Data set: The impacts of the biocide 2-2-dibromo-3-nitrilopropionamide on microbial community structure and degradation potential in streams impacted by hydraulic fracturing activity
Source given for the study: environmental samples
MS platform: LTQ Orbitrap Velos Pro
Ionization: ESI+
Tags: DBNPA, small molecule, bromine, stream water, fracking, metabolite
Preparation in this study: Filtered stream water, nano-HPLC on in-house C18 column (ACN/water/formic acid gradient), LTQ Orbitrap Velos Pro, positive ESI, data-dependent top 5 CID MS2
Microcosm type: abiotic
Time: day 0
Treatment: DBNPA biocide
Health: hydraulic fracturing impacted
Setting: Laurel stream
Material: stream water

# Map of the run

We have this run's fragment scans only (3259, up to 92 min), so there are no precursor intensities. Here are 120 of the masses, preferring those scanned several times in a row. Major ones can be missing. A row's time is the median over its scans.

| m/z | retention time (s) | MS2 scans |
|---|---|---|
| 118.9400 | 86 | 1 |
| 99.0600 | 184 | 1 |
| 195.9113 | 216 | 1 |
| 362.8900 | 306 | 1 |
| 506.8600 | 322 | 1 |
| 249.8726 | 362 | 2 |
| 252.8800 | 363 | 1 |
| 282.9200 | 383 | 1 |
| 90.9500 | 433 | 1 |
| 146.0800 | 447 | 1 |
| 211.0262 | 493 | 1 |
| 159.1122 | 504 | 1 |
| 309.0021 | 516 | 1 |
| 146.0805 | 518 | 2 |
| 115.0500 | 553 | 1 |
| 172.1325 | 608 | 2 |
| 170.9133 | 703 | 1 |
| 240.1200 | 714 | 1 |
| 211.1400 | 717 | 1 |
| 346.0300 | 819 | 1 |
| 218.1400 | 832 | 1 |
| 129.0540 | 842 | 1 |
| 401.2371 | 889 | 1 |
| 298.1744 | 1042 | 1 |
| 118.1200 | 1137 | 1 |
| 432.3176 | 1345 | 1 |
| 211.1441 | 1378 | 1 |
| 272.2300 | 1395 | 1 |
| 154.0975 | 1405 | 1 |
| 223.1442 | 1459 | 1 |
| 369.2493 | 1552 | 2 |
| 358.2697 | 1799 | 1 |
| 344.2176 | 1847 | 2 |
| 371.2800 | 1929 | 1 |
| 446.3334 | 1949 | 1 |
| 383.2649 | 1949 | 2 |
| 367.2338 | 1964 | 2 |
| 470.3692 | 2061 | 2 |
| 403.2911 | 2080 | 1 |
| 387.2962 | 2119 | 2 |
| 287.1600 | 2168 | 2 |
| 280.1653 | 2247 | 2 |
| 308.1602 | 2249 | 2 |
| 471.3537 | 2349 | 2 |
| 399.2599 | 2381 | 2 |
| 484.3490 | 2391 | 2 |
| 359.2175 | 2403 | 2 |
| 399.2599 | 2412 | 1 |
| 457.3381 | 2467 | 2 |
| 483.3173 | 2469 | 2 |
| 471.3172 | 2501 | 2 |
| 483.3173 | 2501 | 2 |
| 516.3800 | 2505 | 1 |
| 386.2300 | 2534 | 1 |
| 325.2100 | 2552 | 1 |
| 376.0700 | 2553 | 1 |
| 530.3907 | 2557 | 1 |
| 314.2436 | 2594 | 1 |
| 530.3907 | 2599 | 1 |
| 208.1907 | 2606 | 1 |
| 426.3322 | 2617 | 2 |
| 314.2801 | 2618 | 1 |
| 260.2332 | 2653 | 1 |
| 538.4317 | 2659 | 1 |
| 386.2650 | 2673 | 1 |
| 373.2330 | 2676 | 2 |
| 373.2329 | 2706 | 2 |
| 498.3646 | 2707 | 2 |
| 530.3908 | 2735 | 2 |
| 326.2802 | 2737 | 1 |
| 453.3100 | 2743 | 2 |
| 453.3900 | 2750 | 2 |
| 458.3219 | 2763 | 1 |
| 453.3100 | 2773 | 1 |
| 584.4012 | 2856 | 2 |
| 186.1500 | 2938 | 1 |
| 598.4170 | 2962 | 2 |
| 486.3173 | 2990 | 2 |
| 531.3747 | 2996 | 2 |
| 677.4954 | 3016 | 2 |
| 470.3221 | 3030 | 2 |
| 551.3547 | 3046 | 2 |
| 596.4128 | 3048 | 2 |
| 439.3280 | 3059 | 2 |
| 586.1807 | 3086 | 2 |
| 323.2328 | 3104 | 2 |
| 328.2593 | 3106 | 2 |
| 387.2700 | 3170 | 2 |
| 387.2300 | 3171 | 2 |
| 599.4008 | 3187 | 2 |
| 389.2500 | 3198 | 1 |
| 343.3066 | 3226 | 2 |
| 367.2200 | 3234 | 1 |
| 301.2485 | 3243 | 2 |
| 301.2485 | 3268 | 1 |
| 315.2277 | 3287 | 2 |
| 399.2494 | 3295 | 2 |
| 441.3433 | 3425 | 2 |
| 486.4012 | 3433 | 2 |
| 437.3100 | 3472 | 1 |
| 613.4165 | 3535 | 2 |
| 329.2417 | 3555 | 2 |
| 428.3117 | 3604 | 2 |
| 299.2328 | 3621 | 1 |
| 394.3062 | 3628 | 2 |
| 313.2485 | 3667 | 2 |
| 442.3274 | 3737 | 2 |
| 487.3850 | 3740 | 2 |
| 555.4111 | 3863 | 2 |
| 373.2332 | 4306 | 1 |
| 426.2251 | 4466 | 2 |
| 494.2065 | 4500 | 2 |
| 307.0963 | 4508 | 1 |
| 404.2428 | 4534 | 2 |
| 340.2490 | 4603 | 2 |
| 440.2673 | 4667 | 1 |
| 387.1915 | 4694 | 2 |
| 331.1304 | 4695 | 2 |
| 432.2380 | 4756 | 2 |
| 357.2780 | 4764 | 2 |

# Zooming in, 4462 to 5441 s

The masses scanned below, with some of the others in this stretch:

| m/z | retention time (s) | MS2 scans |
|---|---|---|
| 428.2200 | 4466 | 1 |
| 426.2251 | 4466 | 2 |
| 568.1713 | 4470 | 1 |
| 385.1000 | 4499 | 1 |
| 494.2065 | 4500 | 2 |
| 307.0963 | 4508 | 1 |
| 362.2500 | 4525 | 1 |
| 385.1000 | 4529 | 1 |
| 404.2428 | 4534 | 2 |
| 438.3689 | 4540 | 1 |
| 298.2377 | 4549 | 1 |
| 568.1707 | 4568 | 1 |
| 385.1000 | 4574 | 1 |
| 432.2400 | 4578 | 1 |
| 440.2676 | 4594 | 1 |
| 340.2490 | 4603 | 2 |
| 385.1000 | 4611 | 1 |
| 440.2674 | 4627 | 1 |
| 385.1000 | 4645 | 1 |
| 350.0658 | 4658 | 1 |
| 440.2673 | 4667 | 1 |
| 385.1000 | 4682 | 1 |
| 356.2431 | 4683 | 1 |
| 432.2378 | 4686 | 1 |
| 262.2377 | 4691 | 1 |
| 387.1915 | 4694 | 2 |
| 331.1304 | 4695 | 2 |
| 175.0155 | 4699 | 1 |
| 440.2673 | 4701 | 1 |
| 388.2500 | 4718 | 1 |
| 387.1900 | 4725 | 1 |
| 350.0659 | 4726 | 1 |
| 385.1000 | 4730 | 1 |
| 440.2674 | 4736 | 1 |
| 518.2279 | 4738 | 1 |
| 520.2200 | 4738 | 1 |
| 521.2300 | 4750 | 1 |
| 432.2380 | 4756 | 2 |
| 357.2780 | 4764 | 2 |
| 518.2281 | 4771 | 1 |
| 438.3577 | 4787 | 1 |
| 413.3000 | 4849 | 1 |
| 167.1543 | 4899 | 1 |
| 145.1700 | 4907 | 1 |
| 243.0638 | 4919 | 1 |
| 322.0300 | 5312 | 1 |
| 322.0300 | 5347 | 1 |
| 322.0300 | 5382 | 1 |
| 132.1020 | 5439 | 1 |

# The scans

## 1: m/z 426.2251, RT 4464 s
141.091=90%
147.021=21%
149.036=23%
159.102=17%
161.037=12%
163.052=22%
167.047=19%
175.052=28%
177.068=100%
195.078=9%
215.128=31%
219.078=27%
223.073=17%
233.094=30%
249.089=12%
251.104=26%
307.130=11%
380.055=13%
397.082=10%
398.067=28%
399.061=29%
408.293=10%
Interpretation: Formula candidates: C18H37NO8P+, score 0.08.

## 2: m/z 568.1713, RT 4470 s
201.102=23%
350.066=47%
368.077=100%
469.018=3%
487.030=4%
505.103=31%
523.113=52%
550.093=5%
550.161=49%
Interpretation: Neutral losses: H2O to 550.161, C2H7N to 523.113. Formula candidates: C31H26N3O8+, score 0.30.

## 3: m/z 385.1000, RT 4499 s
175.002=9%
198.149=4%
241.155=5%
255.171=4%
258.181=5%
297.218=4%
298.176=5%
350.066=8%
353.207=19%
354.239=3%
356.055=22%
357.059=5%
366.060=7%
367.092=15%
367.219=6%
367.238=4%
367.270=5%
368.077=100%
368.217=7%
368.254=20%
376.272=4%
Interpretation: Formula candidates: C12H22N2O10P+, score 0.46; C19H17N2O7+, score 0.21; C17H18N2NaO7+, score 0.20.

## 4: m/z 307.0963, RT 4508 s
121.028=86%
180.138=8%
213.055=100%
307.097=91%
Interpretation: C19H15O4+; most likely C19H14O4 as [M+H]+. No structure assigned. Confidence 0.97.
Annotated peaks: m/z 307.097 C19H15O4+ precursor; m/z 213.055 C13H9O3+; m/z 121.028 C7H5O2+

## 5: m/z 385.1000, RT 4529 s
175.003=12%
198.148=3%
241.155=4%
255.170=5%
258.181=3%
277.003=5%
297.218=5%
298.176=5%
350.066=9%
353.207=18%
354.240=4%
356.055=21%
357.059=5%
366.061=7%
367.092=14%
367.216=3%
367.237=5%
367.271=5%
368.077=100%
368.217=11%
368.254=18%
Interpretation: Formula candidates: C12H22N2O10P+, score 0.53; C19H17N2O7+, score 0.31; C17H18N2NaO7+, score 0.11. Under C12H22N2O10P+: fragments: 368.077 C12H19NO10P+, 367.092 C12H20N2O9P+, 350.066 C12H17NO9P+.

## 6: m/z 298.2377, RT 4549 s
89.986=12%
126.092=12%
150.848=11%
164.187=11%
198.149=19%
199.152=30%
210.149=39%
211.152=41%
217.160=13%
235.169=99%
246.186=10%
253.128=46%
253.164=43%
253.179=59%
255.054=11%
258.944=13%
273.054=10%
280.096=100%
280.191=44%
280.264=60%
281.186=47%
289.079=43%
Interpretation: Tentative composition C17H32NO3+. Some main peaks are unassigned, so the spectrum may be mixed.

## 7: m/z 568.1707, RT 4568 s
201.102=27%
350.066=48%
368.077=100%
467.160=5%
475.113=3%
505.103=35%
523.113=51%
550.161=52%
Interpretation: Neutral losses: H2O to 550.161, C2H7N to 523.113. Formula candidates: C27H32NNaO9P+, score 0.49; C31H26N3O8+, score 0.17; C28H32ClNNaO8+, score 0.11.

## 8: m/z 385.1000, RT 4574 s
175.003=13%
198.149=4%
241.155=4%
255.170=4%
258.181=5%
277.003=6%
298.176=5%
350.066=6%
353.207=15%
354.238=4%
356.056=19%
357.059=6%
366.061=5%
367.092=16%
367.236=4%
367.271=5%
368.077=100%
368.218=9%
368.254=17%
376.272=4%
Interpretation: Formula candidates: C19H17N2O7+, score 0.45; C14H22KN2O8+, score 0.21.

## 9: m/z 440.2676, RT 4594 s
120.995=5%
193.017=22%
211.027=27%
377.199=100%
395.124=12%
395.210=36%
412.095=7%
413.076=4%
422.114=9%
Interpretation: Neutral losses: C2H7N to 395.210. Formula candidates: C20H42NO7S+, score 0.40.

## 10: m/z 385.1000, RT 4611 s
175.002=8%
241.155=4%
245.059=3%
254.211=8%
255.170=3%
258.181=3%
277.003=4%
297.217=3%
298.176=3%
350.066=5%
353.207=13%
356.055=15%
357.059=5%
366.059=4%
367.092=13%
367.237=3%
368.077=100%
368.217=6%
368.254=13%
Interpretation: Formula candidates: C12H22N2O10P+, score 0.36; C17H18N2NaO7+, score 0.22; C19H17N2O7+, score 0.21.

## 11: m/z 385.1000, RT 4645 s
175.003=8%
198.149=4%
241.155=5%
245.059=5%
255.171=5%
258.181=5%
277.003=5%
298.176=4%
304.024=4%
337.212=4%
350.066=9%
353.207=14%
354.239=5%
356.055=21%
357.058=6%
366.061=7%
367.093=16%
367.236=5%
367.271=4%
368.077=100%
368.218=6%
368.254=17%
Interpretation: Formula candidates: C19H17N2O7+, score 0.47; C14H22KN2O8+, score 0.20.

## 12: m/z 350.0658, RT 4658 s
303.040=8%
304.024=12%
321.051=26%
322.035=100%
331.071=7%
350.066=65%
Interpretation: Neutral losses: C2H4 to 322.035, C2H6O to 304.024.

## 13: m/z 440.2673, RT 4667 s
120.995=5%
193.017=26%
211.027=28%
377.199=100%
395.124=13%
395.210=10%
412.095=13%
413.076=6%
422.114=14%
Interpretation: Neutral losses: C2H7N to 395.210. Formula candidates: C20H42NO7S+, score 0.36.

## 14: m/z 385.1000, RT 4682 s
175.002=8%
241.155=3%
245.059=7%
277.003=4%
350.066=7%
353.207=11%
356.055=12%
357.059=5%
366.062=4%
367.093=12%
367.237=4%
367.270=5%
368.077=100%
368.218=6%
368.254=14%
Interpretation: Formula candidates: C12H22N2O10P+, score 0.49; C19H17N2O7+, score 0.30; C17H18N2NaO7+, score 0.12.

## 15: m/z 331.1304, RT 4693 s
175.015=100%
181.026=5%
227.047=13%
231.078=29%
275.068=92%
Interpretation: Tentative composition C15H24O6P+. Confidence 0.50.
Annotated peaks: m/z 275.068 C11H16O6P+; m/z 231.078 C10H16O4P+; m/z 227.047 C10H12O4P+; m/z 181.026 C5H10O5P+; m/z 175.015 C6H8O4P+
Structure candidates for C15H23O6P [M+H]+, most likely first: CCCCOP(=O)(OCC1(CO)COC1)Oc1ccccc1 (in silico) (15%); none of these (85%)

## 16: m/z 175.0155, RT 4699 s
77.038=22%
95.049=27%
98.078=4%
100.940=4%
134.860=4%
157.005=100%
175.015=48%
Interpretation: Neutral losses: H2O to 157.005, HPO3 to 95.049, H3PO4 to 77.038. Formula candidates: C6H8O4P+, score 0.59; C7H8ClO3+, score 0.37. If right, neutral C6H7O4P, [M+H]+. Under C6H8O4P+: fragments: 157.005 C6H6O3P+, 95.049 C6H7O+, 77.038 C6H5+.

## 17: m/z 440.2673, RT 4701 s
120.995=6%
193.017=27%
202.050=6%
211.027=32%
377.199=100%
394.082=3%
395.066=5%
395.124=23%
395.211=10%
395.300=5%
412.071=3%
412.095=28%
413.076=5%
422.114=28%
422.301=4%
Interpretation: Formula candidates: C20H42NO7S+, score 0.25.

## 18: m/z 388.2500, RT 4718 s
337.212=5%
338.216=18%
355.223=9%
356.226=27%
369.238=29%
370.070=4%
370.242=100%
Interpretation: Tentative composition C19H35N2O6+. What was isolated is the M+1 isotope of that ion.

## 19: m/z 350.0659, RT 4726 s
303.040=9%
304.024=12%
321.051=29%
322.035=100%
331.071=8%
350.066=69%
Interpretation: Neutral losses: C2H4 to 322.035, C2H6O to 304.024.

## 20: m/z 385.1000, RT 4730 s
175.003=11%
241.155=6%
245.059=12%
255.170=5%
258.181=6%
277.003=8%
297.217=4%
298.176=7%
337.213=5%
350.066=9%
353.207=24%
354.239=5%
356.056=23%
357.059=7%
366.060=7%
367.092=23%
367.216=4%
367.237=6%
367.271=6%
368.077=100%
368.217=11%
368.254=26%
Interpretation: Formula candidates: C19H17N2O7+, score 0.47; C14H22KN2O8+, score 0.23.

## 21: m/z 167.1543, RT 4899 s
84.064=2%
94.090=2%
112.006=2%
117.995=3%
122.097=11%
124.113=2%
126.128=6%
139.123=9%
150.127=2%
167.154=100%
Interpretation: Ion formula C10H19N2+; adduct and structure open. Confidence 1.00.
Annotated peaks: m/z 167.154 C10H19N2+ precursor; m/z 150.127 C10H16N+; m/z 139.123 C8H15N2+; m/z 126.128 C8H16N+; m/z 124.113 C8H14N+; m/z 122.097 C8H12N+

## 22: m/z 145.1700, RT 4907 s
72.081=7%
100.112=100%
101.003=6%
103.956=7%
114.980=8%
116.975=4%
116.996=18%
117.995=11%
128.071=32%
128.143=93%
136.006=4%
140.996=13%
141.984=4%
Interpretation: C8H21N2+; most likely C8H20N2 as [M+H]+. No structure assigned. Confidence 0.97. Likely class: Organonitrogen compounds.
Annotated peaks: m/z 128.143 C8H18N+; m/z 100.112 C6H14N+; m/z 72.081 C4H10N+

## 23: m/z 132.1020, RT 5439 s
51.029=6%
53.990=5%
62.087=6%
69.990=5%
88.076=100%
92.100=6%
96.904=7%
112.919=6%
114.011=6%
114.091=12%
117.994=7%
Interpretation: C6H14NO2+; most likely C6H13NO2 as [M+H]+. No structure assigned. Confidence 0.94.
Annotated peaks: m/z 114.091 C6H12NO+; m/z 88.076 C4H10NO+

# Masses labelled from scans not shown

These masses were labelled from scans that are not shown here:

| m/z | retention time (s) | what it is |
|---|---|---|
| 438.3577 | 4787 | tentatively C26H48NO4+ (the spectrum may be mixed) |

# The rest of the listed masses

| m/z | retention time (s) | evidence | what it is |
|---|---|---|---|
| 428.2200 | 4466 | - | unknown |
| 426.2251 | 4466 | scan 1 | unknown |
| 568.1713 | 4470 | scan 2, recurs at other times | unknown (perhaps background, or a peak's tail) |
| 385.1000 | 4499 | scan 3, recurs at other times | unknown (perhaps background, or a peak's tail) |
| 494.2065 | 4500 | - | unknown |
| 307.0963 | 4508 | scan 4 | probably C19H14O4 [M+H]+ |
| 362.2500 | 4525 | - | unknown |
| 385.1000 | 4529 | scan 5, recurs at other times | unknown (perhaps background, or a peak's tail) |
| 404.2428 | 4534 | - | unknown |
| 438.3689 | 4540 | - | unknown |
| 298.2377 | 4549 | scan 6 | tentatively C17H32NO3+ (the spectrum may be mixed) |
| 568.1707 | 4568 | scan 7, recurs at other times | unknown (perhaps background, or a peak's tail) |
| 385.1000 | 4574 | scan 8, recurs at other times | unknown (perhaps background, or a peak's tail) |
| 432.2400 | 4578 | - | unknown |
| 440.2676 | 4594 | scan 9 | unknown |
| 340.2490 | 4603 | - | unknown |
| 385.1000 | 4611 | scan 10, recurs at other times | unknown (perhaps background, or a peak's tail) |
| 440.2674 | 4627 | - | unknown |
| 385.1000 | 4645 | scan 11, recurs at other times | unknown (perhaps background, or a peak's tail) |
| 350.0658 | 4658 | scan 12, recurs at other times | unknown (perhaps background, or a peak's tail) |
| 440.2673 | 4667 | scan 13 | unknown |
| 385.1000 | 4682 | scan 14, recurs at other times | unknown (perhaps background, or a peak's tail) |
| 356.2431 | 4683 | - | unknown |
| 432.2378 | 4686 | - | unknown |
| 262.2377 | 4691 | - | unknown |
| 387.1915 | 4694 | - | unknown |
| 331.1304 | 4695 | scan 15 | tentatively C15H24O6P+ |
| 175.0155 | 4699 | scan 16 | unknown |
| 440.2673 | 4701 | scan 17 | unknown |
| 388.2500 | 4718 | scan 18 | perhaps an isotope peak of C19H35N2O6+ |
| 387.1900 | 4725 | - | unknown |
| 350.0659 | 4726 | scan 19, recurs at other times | unknown (perhaps background, or a peak's tail) |
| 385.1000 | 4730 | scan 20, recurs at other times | unknown (perhaps background, or a peak's tail) |
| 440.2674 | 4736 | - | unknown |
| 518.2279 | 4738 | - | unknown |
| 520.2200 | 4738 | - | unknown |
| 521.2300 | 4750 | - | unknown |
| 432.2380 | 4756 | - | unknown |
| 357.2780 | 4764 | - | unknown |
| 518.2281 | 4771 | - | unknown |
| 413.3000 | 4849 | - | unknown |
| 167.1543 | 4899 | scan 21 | C10H19N2+ |
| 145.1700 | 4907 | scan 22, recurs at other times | probably C8H20N2 [M+H]+ (perhaps background, or a peak's tail) |
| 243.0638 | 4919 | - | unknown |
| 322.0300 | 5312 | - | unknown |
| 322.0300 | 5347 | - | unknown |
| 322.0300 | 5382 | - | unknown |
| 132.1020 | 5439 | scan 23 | probably C6H13NO2 [M+H]+ |